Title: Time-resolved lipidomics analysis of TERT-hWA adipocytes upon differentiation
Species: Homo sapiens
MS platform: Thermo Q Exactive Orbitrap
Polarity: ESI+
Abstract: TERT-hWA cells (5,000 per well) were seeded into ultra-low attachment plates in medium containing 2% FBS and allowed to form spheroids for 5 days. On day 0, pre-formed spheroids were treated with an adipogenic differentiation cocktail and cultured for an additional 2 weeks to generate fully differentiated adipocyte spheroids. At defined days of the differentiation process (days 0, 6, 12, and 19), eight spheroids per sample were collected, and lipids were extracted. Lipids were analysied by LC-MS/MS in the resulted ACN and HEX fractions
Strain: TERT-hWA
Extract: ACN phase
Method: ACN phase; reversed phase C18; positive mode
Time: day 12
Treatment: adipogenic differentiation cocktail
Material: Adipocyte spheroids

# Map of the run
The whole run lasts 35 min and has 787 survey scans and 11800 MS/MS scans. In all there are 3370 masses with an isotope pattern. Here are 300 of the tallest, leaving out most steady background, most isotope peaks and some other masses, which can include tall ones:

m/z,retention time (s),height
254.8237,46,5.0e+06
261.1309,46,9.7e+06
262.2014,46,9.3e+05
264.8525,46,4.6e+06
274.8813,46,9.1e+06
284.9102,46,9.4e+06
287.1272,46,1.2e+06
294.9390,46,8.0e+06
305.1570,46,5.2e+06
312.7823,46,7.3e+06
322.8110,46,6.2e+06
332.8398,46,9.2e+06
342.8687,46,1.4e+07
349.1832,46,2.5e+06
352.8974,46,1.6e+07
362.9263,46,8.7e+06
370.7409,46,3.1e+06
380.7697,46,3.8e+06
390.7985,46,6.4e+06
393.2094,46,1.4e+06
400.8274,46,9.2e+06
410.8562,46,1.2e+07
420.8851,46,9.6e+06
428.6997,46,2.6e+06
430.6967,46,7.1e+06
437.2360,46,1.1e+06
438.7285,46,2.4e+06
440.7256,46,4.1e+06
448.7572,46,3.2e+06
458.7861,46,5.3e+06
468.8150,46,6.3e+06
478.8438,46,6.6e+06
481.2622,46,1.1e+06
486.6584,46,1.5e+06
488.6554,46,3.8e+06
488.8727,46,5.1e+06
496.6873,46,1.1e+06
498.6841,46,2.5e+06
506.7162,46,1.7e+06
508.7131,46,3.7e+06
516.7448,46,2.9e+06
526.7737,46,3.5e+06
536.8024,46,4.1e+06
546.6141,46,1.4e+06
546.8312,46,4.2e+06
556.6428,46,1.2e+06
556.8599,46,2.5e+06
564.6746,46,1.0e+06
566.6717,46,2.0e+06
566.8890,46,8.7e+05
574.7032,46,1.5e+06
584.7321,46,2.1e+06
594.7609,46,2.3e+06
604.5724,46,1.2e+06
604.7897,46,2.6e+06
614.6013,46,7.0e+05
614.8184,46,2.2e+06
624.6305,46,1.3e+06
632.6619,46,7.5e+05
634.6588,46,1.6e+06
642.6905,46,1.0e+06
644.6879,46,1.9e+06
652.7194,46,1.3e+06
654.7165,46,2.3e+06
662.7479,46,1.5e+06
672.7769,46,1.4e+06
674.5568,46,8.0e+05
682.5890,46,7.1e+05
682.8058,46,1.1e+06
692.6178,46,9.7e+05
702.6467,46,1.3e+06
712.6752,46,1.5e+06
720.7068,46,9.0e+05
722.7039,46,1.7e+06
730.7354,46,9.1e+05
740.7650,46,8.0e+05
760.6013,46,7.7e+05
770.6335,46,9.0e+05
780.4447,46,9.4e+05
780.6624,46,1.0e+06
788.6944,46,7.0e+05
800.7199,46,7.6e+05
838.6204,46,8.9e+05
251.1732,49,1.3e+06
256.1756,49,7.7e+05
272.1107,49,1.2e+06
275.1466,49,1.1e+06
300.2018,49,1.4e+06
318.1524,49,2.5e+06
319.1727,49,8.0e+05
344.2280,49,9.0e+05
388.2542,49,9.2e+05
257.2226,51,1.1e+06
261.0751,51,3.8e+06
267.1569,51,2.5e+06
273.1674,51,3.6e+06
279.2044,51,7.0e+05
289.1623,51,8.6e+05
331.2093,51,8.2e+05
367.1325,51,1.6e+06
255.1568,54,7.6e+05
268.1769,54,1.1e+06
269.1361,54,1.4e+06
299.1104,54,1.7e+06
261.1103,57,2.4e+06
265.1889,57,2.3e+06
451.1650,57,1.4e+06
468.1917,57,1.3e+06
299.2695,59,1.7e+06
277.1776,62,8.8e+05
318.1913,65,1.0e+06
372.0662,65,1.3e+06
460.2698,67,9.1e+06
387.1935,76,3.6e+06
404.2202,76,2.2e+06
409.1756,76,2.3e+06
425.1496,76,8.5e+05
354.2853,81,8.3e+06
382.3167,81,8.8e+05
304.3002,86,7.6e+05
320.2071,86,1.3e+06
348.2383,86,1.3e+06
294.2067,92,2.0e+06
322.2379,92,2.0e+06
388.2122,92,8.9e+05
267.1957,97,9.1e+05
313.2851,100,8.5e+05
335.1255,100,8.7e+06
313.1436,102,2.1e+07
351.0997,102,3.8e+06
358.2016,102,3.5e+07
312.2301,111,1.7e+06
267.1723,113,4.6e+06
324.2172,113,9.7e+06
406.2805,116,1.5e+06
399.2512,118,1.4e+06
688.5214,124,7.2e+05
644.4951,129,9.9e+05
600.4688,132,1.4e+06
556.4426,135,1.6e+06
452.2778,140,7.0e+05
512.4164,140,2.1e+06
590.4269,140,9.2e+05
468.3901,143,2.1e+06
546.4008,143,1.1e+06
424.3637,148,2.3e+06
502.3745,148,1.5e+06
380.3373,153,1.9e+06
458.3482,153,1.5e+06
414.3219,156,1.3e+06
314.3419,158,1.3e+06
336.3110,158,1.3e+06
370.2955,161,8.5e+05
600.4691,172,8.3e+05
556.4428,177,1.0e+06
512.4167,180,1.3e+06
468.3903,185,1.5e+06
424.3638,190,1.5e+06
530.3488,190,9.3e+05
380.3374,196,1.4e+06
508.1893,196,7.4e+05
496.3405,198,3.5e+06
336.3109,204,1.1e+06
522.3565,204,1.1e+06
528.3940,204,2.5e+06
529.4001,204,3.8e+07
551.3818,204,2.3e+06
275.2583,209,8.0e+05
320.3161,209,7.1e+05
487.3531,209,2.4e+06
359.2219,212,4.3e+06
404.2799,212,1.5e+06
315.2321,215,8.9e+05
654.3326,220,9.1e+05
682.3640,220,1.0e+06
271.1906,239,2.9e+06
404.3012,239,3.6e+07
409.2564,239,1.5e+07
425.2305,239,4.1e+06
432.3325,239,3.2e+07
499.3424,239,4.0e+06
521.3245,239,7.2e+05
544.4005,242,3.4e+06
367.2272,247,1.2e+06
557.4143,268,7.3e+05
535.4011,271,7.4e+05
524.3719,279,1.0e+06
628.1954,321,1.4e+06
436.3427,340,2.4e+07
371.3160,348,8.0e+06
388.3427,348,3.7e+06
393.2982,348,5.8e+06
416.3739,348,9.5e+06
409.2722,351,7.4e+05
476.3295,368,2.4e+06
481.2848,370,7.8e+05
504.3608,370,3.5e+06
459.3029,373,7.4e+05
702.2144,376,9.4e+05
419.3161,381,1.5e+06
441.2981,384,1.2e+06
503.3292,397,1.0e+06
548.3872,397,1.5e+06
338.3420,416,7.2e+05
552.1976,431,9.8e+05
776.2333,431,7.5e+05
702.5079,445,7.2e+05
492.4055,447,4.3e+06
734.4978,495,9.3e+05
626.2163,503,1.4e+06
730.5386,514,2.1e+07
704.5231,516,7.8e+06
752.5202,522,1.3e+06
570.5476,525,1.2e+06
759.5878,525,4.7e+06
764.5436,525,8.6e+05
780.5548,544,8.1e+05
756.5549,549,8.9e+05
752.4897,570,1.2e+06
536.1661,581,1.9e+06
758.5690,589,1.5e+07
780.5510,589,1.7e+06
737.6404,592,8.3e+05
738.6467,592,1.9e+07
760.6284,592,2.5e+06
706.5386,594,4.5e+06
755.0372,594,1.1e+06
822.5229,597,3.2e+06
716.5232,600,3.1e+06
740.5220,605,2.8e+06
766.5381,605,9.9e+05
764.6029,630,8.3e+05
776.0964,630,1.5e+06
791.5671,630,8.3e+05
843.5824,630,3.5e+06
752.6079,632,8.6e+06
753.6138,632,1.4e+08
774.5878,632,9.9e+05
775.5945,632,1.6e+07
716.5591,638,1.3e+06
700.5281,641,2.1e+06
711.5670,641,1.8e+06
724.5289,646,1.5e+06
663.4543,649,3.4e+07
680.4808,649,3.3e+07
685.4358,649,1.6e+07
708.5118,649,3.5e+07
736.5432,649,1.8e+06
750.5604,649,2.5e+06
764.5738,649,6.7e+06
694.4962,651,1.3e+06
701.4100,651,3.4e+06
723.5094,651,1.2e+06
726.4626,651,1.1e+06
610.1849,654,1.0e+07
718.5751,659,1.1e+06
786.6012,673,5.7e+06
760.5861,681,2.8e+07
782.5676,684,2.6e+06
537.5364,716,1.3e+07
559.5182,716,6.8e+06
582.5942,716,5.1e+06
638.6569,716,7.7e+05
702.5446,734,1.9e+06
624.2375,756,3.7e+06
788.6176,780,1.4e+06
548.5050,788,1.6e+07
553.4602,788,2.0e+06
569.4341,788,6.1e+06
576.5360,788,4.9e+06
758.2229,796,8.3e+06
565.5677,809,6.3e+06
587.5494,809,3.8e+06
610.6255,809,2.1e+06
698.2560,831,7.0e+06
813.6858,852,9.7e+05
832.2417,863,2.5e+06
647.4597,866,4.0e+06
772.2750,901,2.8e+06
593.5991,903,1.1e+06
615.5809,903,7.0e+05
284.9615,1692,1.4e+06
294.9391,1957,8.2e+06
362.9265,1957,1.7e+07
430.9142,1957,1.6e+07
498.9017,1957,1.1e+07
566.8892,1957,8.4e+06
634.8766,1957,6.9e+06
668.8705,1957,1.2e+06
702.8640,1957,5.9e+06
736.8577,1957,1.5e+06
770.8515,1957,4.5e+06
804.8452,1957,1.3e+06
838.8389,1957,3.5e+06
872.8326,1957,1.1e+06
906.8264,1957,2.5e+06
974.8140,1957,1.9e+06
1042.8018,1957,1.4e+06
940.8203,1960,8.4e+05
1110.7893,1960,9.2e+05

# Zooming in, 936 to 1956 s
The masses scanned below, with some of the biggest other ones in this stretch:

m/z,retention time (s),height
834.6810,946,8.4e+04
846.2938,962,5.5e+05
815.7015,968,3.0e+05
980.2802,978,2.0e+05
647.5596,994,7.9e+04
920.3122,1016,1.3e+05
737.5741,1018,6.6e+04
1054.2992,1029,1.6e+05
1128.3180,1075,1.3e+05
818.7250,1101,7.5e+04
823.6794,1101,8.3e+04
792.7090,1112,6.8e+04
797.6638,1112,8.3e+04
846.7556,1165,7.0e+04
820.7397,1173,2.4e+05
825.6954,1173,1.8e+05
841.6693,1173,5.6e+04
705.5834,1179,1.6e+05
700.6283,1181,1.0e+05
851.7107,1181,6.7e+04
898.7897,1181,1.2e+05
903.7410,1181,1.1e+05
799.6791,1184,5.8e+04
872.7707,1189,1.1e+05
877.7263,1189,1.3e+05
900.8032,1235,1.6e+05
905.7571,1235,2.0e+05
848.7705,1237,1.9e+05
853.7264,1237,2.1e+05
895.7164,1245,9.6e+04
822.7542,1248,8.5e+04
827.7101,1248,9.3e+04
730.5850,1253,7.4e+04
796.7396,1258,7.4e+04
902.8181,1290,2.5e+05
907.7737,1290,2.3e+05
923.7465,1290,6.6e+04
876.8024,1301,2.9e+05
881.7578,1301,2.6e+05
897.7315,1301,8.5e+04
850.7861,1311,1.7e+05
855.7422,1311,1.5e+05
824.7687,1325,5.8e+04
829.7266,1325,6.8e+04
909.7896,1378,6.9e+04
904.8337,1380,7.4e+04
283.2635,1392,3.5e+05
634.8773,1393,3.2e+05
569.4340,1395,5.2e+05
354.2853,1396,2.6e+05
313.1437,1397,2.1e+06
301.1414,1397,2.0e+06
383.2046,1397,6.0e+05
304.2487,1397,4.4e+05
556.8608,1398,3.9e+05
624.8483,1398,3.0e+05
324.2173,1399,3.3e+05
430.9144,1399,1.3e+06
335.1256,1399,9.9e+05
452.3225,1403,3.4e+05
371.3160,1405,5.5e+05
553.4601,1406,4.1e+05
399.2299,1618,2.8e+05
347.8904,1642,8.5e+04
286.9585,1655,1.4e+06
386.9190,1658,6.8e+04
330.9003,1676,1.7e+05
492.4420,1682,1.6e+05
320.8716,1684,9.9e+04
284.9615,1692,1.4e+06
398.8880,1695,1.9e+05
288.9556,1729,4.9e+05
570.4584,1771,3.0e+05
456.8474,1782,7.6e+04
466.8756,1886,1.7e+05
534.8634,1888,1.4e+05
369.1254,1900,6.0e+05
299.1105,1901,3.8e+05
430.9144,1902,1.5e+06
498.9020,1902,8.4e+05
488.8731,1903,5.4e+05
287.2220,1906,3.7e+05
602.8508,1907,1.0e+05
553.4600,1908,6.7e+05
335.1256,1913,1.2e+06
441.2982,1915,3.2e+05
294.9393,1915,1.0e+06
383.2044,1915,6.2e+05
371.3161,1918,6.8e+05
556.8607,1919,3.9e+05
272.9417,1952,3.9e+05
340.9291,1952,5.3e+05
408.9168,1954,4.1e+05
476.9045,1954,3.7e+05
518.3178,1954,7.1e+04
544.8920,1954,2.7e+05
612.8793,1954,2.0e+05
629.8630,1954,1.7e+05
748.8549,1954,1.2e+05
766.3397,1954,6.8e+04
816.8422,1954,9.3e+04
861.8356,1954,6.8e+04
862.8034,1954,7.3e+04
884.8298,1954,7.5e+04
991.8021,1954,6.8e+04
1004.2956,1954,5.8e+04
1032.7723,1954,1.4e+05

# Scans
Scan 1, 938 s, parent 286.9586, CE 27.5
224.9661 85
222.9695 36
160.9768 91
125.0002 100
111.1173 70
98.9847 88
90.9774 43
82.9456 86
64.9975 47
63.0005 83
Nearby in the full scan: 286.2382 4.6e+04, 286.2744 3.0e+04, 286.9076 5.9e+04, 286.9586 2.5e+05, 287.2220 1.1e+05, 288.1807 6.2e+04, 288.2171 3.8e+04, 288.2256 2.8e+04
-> Composition C6H13Cl3O4P+; not identified further. The selected precursor is its M+2 isotope peak. The spectrum may be mixed.

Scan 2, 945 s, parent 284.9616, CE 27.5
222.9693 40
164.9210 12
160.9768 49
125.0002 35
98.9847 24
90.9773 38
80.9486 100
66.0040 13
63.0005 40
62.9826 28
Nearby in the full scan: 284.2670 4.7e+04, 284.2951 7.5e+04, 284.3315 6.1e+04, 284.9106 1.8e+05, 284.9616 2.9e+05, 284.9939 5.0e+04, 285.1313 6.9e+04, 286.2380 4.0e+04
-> Tris(2-chloroethyl) phosphate, O=P(OCCCl)(OCCCl)OCCCl; C6H12Cl3O4P, [M+H]+. No standard was run. The spectrum may be mixed.

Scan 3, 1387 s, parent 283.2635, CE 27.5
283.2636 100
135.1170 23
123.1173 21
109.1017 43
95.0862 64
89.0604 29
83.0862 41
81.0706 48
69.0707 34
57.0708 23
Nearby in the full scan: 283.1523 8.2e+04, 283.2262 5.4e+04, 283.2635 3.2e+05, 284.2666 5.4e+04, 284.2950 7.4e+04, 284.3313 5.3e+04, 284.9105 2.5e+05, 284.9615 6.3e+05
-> C18H35O2+; most likely C18H34O2 as [M+H]+. No structure assigned.
Fragment ions: 57.0708 = C4H9+; 69.0707 = C5H9+; 81.0706 = C6H9+; 83.0862 = C6H11+; 95.0862 = C7H11+; 109.1017 = C8H13+; 123.1173 = C9H15+; 135.1170 = C10H15+; 283.2636 = C18H35O2+ (precursor)

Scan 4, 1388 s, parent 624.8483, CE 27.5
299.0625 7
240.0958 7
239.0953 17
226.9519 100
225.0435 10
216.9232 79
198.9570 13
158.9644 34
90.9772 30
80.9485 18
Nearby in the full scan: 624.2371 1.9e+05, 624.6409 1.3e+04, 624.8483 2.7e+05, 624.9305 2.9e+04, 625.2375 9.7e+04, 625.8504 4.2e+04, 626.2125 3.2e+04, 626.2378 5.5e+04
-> Reads as inorganic or metal-containing ion.

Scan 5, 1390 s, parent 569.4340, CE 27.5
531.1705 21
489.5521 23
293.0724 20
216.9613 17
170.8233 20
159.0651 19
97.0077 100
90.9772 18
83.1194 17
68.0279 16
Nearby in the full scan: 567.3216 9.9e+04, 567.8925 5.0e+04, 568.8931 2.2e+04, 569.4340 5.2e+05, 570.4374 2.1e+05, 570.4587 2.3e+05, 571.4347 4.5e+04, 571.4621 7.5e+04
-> Composition C35H62KO3+; not identified further. This ion alone may not settle the call. Much of the strong signal is not assigned to this ion.

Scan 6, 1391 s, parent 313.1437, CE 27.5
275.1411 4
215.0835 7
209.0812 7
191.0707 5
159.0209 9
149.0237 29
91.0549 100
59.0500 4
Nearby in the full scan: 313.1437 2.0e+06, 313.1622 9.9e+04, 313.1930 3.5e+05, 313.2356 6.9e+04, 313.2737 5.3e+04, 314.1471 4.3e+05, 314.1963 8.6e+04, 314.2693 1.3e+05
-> [M+H]+ of C19H20O4; probably Benzyl butyl phthalate, CCCCOC(=O)c1ccccc1C(=O)OCc1ccccc1 or a near isomer. Likely class: Benzene and substituted derivatives.
Fragment ions: 91.0549 = C7H7+; 149.0237 = C8H5O3+; 191.0707 = C11H11O3+; 209.0812 = C11H13O4+

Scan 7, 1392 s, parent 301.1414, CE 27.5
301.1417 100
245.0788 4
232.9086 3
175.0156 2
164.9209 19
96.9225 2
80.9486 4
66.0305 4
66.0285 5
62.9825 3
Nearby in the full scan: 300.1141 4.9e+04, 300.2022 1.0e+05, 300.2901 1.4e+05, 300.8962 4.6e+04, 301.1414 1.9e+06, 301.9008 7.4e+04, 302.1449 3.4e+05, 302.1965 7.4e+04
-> Ion formula probably C16H22NaO4+. This scan alone may not settle the call.

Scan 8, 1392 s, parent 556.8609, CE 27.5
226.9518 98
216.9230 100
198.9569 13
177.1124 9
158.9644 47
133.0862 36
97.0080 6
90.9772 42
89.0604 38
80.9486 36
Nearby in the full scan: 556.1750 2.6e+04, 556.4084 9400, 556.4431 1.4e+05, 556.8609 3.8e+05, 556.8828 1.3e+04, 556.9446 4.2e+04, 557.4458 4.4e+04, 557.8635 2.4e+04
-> Reads as inorganic or metal-containing ion.

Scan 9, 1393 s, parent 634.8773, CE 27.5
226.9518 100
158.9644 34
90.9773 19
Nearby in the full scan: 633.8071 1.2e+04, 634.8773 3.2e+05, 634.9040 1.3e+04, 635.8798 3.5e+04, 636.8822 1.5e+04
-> Reads as salt cluster ion.

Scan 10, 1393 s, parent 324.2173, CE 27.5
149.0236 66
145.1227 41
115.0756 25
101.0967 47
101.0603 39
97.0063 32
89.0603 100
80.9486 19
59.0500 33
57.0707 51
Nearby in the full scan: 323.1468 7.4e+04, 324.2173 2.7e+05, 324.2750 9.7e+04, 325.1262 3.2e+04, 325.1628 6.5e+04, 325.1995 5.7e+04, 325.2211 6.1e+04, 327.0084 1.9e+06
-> Tentatively Dipentyl phthalate, CCCCCOC(=O)c1ccccc1C(=O)OCCCCC or a related isomer (C18H26O4, [M+NH4]+).
Fragment ions: 57.0707 = C4H9+; 59.0500 = C3H7O+; 101.0603 = C5H9O2+; 101.0967 = C6H13O+; 115.0756 = C6H11O2+; 145.1227 = C8H17O2+; 149.0236 = C8H5O3+

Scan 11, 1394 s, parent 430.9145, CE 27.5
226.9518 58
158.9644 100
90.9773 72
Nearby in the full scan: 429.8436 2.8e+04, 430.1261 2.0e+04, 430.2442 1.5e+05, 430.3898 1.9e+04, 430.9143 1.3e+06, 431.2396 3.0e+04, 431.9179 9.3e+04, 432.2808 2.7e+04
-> Reads as salt cluster ion.

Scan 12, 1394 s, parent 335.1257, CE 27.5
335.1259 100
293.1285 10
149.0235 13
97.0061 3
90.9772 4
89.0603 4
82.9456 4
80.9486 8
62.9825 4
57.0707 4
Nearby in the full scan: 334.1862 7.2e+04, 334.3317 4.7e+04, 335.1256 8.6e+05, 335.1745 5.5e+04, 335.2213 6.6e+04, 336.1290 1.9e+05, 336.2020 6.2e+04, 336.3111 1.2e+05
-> Composition C19H20NaO4+; not identified further. This ion alone may not settle the call.

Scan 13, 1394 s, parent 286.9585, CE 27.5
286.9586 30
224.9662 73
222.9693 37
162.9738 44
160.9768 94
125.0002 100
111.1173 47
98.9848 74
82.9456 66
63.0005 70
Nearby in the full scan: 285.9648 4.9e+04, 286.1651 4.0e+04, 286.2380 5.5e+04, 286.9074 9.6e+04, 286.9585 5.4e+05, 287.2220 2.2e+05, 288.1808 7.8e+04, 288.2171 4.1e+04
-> Tris(2-chloroethyl) phosphate, O=P(OCCCl)(OCCCl)OCCCl; C6H12Cl3O4P, [M+H]+. No standard was run. The selected precursor is its M+2 isotope peak.

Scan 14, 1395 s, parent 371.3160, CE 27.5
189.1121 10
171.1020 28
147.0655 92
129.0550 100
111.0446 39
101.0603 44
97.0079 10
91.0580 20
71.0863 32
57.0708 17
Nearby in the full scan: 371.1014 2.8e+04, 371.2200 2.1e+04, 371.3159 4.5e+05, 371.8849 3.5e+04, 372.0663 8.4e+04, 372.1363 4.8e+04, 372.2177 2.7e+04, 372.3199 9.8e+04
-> Likely Di(2-ethylhexyl) adipate, CCCCC(CC)COC(=O)CCCCC(=O)OCC(CC)CCCC (C22H42O4, [M+H]+). Likely class: Fatty Acyls.
Possible structures for C22H42O4 [M+H]+ (probability): Di(2-ethylhexyl) adipate, CCCCC(CC)COC(=O)CCCCC(=O)OCC(CC)CCCC 0.85; other 0.15
Fragment ions: 57.0708 = C4H9+ (*CCCC); 71.0863 = C5H11+; 101.0603 = C5H9O2+; 111.0446 = C6H7O2+; 129.0550 = C6H9O3+; 147.0655 = C6H11O4+; 171.1020 = C9H15O3+; 189.1121 = C9H17O4+

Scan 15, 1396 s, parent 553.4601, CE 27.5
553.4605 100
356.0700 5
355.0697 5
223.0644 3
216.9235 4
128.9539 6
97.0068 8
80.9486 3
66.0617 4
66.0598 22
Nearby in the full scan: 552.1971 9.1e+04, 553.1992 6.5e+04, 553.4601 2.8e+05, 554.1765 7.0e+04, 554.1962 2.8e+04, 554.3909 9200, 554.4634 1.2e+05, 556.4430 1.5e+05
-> Composition C35H62NaO3+; not identified further. This ion alone may not settle the call.

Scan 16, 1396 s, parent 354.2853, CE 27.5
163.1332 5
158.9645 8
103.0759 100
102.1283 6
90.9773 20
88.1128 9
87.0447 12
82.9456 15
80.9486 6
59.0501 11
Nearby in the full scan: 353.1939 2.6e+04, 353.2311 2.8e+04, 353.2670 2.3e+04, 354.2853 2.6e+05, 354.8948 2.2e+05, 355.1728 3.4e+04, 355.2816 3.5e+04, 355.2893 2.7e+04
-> Tentatively CCCCOCCOCCOCOCCOCCOCCCC (C17H36O6, [M+NH4]+).
Possible structures for C17H36O6 [M+NH4]+ (probability): CCCCOCCOCCOCOCCOCCOCCCC 0.61; other 0.39
Fragment ions: 59.0501 = C3H7O+; 87.0447 = C4H7O2+; 103.0759 = C5H11O2+; 163.1332 = C8H19O3+

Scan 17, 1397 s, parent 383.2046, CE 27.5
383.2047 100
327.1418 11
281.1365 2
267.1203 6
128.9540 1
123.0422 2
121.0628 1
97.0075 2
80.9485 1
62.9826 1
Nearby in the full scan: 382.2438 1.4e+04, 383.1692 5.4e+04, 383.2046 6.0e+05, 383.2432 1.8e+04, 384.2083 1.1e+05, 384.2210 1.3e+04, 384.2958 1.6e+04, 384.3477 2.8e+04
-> Likely Tributyl citrate, CCCCOC(=O)CC(O)(CC(=O)OCCCC)C(=O)OCCCC (C18H32O7, [M+Na]+). Likely class: Carboxylic acids and derivatives.
Possible structures for C18H32O7 [M+Na]+ (probability): Tributyl citrate, CCCCOC(=O)CC(O)(CC(=O)OCCCC)C(=O)OCCCC 0.84; tris(2-methylpropyl) 2-hydroxypropane-1,2,3-tricarboxylate, CC(C)COC(=O)CC(O)(CC(=O)OCC(C)C)C(=O)OCC(C)C 0.05; other 0.11
Fragment ions: 121.0628 = C6H10NaO+; 123.0422 = C5H8NaO2+; 267.1203 = C12H20NaO5+; 281.1365 = C13H22NaO5+; 327.1418 = C14H24NaO7+ (loss of C4H8); 383.2047 = C18H32NaO7+ (precursor)

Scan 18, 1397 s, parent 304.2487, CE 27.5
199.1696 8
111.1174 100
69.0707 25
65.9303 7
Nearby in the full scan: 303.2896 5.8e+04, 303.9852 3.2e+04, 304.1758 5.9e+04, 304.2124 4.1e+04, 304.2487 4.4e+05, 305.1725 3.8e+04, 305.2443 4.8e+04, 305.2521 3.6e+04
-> Likely 2,2,4-Trimethyl-1,3-pentadienol diisobutyrate, CC(C)C(=O)OCC(C)(C)C(OC(=O)C(C)C)C(C)C (C16H30O4, [M+NH4]+). Likely class: Carboxylic acids and derivatives.
Possible structures for C16H30O4 [M+NH4]+ (probability): 2,2,4-Trimethyl-1,3-pentadienol diisobutyrate, CC(C)C(=O)OCC(C)(C)C(OC(=O)C(C)C)C(C)C 0.88; (3-butanoyloxy-2,2,4-trimethylpentyl) butanoate, CCCC(=O)OCC(C)(C)C(OC(=O)CCC)C(C)C 0.04; other 0.08
Fragment ions: 69.0707 = C5H9+; 111.1174 = C8H15+; 199.1696 = C12H23O2+

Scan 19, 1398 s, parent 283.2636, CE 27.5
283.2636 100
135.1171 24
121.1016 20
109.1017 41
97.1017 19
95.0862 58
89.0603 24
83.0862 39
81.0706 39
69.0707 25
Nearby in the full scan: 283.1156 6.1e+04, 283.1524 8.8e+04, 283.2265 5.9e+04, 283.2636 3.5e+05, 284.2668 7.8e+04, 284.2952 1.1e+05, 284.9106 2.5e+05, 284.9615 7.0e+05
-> C18H35O2+; most likely C18H34O2 as [M+H]+. No structure assigned.
Fragment ions: 69.0707 = C5H9+; 81.0706 = C6H9+; 83.0862 = C6H11+; 95.0862 = C7H11+; 97.1017 = C7H13+; 109.1017 = C8H13+; 121.1016 = C9H13+; 135.1171 = C10H15+; 283.2636 = C18H35O2+ (precursor)

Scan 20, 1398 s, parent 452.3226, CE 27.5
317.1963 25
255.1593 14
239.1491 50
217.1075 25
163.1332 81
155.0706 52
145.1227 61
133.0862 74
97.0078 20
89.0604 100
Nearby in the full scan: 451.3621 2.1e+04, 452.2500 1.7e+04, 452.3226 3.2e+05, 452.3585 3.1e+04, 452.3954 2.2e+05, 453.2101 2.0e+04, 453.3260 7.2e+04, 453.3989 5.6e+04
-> Likely Bis[2-(2-butoxyethoxy)ethyl] hexandioate, CCCCOCCOCCOC(=O)CCCCC(=O)OCCOCCOCCCC (C22H42O8, [M+NH4]+).
Possible structures for C22H42O8 [M+NH4]+ (probability): Bis[2-(2-butoxyethoxy)ethyl] hexandioate, CCCCOCCOCCOC(=O)CCCCC(=O)OCCOCCOCCCC 0.71; other 0.29
Fragment ions: 89.0604 = C4H9O2+; 133.0862 = C6H13O3+; 145.1227 = C8H17O2+ (*CCOCCOCCCC); 155.0706 = C8H11O3+; 163.1332 = C8H19O3+ (*OCCOCCOCCCC); 217.1075 = C10H17O5+; 239.1491 = C10H23O6+

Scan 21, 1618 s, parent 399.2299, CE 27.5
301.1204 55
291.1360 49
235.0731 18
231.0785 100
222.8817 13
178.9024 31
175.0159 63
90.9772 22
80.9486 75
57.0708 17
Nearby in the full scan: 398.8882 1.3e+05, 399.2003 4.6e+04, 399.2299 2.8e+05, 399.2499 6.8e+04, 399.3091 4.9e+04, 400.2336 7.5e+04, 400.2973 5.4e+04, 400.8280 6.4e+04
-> No confident match or formula. The spectrum may be mixed.

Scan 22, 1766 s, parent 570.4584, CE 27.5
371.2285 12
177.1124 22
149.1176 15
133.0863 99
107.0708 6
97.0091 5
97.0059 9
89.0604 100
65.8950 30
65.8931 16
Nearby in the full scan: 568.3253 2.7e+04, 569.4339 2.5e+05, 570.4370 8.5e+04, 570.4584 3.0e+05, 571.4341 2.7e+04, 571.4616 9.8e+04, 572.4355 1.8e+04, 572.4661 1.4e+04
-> C29H64NO9+; most likely C29H60O9 as [M+NH4]+. No structure assigned. Likely class: Organooxygen compounds.
Possible structures for C29H60O9 [M+NH4]+ (probability): CCCCCCCCCCCCCOCCOCCOCCOCCOCCOCCOCCOCCO 0.12; CCCCCCCCCCCC(C)OCCOCCOCCOCCOCCOCCOCCOCCO 0.10; CCCCCCCCCCOCCOCCOCCOCCOCCOCCOCCOCCOC(C)C 0.05; CC(C)CCCCCCCCCCOCCOCCOCCOCCOCCOCCOCCOCCO 0.03; other 0.70
Fragment ions: 89.0604 = C4H9O2+; 107.0708 = C4H11O3+; 133.0863 = C6H13O3+; 149.1176 = C7H17O3+; 177.1124 = C8H17O4+; 371.2285 = C16H35O9+

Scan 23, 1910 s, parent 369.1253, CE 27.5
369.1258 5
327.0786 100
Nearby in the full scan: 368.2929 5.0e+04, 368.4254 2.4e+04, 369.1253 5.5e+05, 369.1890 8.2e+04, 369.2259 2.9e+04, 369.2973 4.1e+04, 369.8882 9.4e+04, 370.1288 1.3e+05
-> Tentatively 2-Isopropylphenyl diphenyl phosphate, CC(C)c1ccccc1OP(=O)(Oc1ccccc1)Oc1ccccc1 (C21H21O4P, [M+H]+). Likely class: Organic phosphoric acids and derivatives.
Possible structures for C21H21O4P [M+H]+ (probability): 2-Isopropylphenyl diphenyl phosphate, CC(C)c1ccccc1OP(=O)(Oc1ccccc1)Oc1ccccc1 0.57; diphenyl (4-propan-2-ylphenyl) phosphate, CC(C)c1ccc(OP(=O)(Oc2ccccc2)Oc2ccccc2)cc1 0.16; other 0.27
Fragment ions: 327.0786 = C18H16O4P+ (loss of C3H6); 369.1258 = C21H22O4P+ (precursor)

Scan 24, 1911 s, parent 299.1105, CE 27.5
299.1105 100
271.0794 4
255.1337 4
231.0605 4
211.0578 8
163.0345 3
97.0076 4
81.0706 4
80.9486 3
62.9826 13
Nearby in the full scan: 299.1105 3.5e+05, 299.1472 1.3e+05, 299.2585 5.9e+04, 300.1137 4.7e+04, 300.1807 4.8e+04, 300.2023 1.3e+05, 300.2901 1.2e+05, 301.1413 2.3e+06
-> Composition C12H20NaO7+; not identified further. Likely class: Carboxylic acids and derivatives.
Fragment ions: 81.0706 = C6H9+; 211.0578 = C8H12NaO5+ (loss of C4H8O2); 271.0794 = C10H16NaO7+ (loss of C2H4); 299.1105 = C12H20NaO7+ (precursor)

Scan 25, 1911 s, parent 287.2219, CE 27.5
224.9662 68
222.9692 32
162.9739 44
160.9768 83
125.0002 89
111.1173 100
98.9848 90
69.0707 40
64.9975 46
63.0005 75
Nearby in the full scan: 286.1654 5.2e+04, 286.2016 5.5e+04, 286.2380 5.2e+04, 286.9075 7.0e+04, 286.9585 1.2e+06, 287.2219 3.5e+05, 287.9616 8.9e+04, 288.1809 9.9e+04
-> C16H31O4+; most likely C16H30O4 as [M+H]+. No structure assigned. Much of the strong signal is not assigned to this ion. The spectrum may be mixed.

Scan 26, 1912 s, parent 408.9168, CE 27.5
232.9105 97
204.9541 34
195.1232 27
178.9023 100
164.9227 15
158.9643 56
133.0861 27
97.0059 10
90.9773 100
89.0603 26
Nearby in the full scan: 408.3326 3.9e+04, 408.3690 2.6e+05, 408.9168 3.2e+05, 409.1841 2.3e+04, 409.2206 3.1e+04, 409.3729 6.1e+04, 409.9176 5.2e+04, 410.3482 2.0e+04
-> Reads as inorganic or metal-containing ion.

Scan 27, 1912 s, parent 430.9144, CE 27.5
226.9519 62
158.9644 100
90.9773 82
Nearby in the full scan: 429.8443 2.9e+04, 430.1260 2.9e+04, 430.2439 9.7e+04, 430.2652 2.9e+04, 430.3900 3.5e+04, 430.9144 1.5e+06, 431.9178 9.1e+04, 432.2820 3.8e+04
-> Reads as salt cluster ion.

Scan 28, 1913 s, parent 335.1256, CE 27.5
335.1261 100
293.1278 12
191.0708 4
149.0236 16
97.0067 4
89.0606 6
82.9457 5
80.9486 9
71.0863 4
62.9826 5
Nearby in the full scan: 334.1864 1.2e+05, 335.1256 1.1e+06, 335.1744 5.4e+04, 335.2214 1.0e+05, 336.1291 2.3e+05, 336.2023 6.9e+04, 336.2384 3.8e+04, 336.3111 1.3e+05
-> [M+Na]+ of C19H20O4; probably Benzyl butyl phthalate, CCCCOC(=O)c1ccccc1C(=O)OCc1ccccc1 or a near isomer. Likely class: Benzene and substituted derivatives. This ion alone may not settle the call.
Fragment ions: 71.0863 = C5H11+; 149.0236 = C8H5O3+; 191.0708 = C11H11O3+; 335.1261 = C19H20NaO4+ (precursor)

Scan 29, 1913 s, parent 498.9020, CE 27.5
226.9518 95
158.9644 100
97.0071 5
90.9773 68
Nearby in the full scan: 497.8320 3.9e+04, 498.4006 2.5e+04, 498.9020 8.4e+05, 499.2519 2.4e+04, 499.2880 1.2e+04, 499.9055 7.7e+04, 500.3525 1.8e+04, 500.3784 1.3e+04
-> Reads as salt cluster ion.

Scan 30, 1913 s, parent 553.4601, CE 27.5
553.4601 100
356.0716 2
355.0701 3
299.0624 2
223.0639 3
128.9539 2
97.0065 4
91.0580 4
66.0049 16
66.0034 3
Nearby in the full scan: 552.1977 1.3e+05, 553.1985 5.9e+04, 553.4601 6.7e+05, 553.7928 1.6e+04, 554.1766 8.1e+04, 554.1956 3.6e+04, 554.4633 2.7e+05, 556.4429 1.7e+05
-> Composition C35H62NaO3+; not identified further. This ion alone may not settle the call.

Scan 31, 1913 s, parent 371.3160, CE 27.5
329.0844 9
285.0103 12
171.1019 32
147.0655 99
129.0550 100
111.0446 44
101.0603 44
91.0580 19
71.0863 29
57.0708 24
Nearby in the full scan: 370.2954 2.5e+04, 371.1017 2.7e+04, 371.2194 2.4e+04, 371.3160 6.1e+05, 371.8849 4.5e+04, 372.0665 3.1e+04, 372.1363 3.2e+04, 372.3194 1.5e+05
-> Likely Di(2-ethylhexyl) adipate, CCCCC(CC)COC(=O)CCCCC(=O)OCC(CC)CCCC (C22H42O4, [M+H]+). Likely class: Fatty Acyls.
Possible structures for C22H42O4 [M+H]+ (probability): Di(2-ethylhexyl) adipate, CCCCC(CC)COC(=O)CCCCC(=O)OCC(CC)CCCC 0.85; other 0.15
Fragment ions: 57.0708 = C4H9+ (*CCCC); 71.0863 = C5H11+; 101.0603 = C5H9O2+; 111.0446 = C6H7O2+; 129.0550 = C6H9O3+; 147.0655 = C6H11O4+; 171.1019 = C9H15O3+

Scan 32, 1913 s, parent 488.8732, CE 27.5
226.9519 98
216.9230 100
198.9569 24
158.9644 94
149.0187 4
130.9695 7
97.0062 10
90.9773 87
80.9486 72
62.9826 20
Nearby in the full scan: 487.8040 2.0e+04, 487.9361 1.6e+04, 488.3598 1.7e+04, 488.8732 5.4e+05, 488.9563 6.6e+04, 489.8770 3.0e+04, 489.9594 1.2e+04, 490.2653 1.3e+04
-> Reads as inorganic or metal-containing ion.

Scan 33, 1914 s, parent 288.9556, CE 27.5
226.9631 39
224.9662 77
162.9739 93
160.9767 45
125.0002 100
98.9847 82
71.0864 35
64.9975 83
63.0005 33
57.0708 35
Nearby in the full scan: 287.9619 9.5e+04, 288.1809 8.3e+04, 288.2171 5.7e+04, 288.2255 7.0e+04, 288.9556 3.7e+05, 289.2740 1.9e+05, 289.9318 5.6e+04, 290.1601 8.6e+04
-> Not annotated. The spectrum may be mixed.

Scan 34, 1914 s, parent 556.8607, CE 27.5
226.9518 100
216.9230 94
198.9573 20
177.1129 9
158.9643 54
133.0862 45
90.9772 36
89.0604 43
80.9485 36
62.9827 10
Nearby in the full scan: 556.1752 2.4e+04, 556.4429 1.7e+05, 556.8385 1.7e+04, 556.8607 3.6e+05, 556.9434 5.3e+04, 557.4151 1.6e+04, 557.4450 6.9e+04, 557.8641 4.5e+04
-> Reads as inorganic or metal-containing ion.

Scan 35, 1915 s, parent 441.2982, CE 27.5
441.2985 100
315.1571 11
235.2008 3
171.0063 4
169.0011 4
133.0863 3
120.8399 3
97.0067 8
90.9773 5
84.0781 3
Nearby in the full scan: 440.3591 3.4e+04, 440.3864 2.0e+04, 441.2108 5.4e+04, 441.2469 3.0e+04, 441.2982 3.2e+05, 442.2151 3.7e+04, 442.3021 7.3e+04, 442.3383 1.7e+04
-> Composition C26H42NaO4+; not identified further. This ion alone may not settle the call.

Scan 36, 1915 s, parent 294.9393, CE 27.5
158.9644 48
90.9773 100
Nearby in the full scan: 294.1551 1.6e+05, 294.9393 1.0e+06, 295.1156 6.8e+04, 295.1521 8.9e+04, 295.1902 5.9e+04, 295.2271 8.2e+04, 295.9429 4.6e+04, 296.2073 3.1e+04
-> Reads as salt cluster ion.

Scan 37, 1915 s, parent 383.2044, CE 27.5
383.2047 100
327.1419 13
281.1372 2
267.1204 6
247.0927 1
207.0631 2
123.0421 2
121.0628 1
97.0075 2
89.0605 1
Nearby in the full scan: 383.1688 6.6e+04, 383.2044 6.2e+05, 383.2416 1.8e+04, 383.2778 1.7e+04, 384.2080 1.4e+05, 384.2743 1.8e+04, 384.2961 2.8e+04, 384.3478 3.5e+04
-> Likely Tributyl citrate, CCCCOC(=O)CC(O)(CC(=O)OCCCC)C(=O)OCCCC (C18H32O7, [M+Na]+). Likely class: Carboxylic acids and derivatives.
Possible structures for C18H32O7 [M+Na]+ (probability): Tributyl citrate, CCCCOC(=O)CC(O)(CC(=O)OCCCC)C(=O)OCCCC 0.85; tris(2-methylpropyl) 2-hydroxypropane-1,2,3-tricarboxylate, CC(C)COC(=O)CC(O)(CC(=O)OCC(C)C)C(=O)OCC(C)C 0.05; other 0.10
Fragment ions: 89.0605 = C4H9O2+; 121.0628 = C6H10NaO+; 123.0421 = C5H8NaO2+; 207.0631 = C9H12NaO4+; 267.1204 = C12H20NaO5+; 281.1372 = C13H22NaO5+; 327.1419 = C14H24NaO7+ (loss of C4H8); 383.2047 = C18H32NaO7+ (precursor)

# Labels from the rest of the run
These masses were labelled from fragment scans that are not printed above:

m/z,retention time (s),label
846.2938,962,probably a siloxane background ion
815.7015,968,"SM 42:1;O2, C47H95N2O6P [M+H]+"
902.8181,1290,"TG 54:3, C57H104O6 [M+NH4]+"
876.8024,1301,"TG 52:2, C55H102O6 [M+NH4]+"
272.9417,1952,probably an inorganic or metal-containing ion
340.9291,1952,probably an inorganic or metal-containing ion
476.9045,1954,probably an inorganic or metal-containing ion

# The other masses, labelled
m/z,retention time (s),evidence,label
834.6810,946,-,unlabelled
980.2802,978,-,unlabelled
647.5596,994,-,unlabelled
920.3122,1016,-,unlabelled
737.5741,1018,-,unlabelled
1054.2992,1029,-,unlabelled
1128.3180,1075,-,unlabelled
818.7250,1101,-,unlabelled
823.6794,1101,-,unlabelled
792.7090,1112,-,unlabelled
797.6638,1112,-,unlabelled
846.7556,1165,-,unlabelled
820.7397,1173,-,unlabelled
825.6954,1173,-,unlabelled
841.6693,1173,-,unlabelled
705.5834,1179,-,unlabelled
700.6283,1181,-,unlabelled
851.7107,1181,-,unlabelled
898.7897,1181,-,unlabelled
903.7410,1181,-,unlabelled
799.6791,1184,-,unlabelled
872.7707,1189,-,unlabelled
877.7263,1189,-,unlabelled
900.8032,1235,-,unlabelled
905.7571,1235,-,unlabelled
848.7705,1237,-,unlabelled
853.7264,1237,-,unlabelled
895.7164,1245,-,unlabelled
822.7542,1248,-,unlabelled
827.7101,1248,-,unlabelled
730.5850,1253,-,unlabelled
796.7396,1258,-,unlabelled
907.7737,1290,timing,probably [M+Na]+ of the molecule that gives 902.8181 (TG 54:3)
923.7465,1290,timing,probably [M+K]+ of the molecule that gives 902.8181 (TG 54:3)
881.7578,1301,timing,probably [M+Na]+ of the molecule that gives 876.8024 (TG 52:2)
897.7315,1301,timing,probably [M+K]+ of the molecule that gives 876.8024 (TG 52:2)
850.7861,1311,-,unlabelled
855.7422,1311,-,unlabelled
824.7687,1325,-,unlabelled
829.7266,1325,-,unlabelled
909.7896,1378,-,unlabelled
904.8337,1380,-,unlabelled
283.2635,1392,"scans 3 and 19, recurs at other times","probably C18H34O2 [M+H]+ (perhaps background, or a peak's tail)"
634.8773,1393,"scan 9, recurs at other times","probably a salt cluster ion (perhaps background, or a peak's tail)"
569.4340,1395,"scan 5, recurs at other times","probably C35H62KO3+ (the spectrum may be mixed) (perhaps background, or a peak's tail)"
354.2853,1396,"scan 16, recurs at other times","tentatively CCCCOCCOCCOCOCCOCCOCCCC, C17H36O6 [M+NH4]+, usually a lab contaminant (perhaps background, or a peak's tail)"
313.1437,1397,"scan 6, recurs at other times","likely Benzyl butyl phthalate or an isomer, C19H20O4 [M+H]+, usually a lab contaminant (perhaps background, or a peak's tail)"
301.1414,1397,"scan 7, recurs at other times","tentatively C16H22NaO4+ (perhaps background, or a peak's tail)"
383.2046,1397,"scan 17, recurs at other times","likely Tributyl citrate, C18H32O7 [M+Na]+, usually a lab contaminant (perhaps background, or a peak's tail)"
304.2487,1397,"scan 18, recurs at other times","likely 2,2,4-Trimethyl-1,3-pentadienol diisobutyrate, C16H30O4 [M+NH4]+, usually a lab contaminant (perhaps background, or a peak's tail)"
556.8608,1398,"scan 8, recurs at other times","probably an inorganic or metal-containing ion (perhaps background, or a peak's tail)"
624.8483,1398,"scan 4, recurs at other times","probably an inorganic or metal-containing ion (perhaps background, or a peak's tail)"
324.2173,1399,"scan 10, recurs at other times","tentatively Dipentyl phthalate or an isomer, C18H26O4 [M+NH4]+, usually a lab contaminant (perhaps background, or a peak's tail)"
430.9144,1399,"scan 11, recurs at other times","probably a salt cluster ion (perhaps background, or a peak's tail)"
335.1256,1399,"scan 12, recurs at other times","probably C19H20NaO4+ (perhaps background, or a peak's tail)"
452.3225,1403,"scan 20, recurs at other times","likely Bis[2-(2-butoxyethoxy)ethyl] hexandioate, C22H42O8 [M+NH4]+, usually a lab contaminant (perhaps background, or a peak's tail)"
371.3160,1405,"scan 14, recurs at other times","likely Di(2-ethylhexyl) adipate, C22H42O4 [M+H]+, usually a lab contaminant (perhaps background, or a peak's tail)"
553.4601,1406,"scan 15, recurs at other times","probably C35H62NaO3+ (perhaps background, or a peak's tail)"
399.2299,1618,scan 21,unlabelled
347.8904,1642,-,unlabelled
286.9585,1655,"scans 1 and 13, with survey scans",probably an isotope peak of 284.9615
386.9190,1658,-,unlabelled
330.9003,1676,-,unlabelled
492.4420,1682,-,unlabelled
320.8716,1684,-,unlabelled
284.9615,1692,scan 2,"likely Tris(2-chloroethyl) phosphate, C6H12Cl3O4P [M+H]+ (the spectrum may be mixed), usually a lab contaminant"
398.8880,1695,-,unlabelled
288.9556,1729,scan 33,unlabelled
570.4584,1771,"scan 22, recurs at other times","probably C29H60O9 [M+NH4]+ (perhaps background, or a peak's tail)"
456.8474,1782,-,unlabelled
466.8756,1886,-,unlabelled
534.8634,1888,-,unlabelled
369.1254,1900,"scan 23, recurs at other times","tentatively 2-Isopropylphenyl diphenyl phosphate, C21H21O4P [M+H]+, usually a lab contaminant (perhaps background, or a peak's tail)"
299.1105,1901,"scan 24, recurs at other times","C12H20NaO7+ (perhaps background, or a peak's tail)"
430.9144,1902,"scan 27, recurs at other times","probably a salt cluster ion (perhaps background, or a peak's tail)"
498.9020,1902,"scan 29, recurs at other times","probably a salt cluster ion (perhaps background, or a peak's tail)"
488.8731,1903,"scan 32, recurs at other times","probably an inorganic or metal-containing ion (perhaps background, or a peak's tail)"
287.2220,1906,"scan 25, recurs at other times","probably C16H30O4 [M+H]+ (the spectrum may be mixed) (perhaps background, or a peak's tail)"
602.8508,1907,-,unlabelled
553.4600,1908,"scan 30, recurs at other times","probably C35H62NaO3+ (perhaps background, or a peak's tail)"
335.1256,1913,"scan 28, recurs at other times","likely Benzyl butyl phthalate or an isomer, C19H20O4 [M+Na]+, usually a lab contaminant (perhaps background, or a peak's tail)"
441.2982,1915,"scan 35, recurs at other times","probably C26H42NaO4+ (perhaps background, or a peak's tail)"
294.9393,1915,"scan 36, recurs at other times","probably a salt cluster ion (perhaps background, or a peak's tail)"
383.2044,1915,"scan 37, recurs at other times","likely Tributyl citrate, C18H32O7 [M+Na]+, usually a lab contaminant (perhaps background, or a peak's tail)"
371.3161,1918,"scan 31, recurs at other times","likely Di(2-ethylhexyl) adipate, C22H42O4 [M+H]+, usually a lab contaminant (perhaps background, or a peak's tail)"
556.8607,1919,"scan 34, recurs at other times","probably an inorganic or metal-containing ion (perhaps background, or a peak's tail)"
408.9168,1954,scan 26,probably an inorganic or metal-containing ion
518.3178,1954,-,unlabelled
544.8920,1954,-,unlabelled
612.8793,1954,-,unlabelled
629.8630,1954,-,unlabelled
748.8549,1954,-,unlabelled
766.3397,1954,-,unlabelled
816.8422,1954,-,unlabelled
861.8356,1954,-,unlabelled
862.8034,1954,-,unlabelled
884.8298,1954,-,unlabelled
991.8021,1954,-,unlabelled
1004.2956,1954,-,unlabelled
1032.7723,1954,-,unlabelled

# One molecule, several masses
- At 1290 s, 3 masses probably come from one molecule, TG 54:3 (C57H104O6): 902.8181 [M+NH4]+, 907.7737 [M+Na]+ and 923.7465 [M+K]+.
- At 1301 s, 3 masses probably come from one molecule, TG 52:2 (C55H102O6): 876.8024 [M+NH4]+, 881.7578 [M+Na]+ and 897.7315 [M+K]+.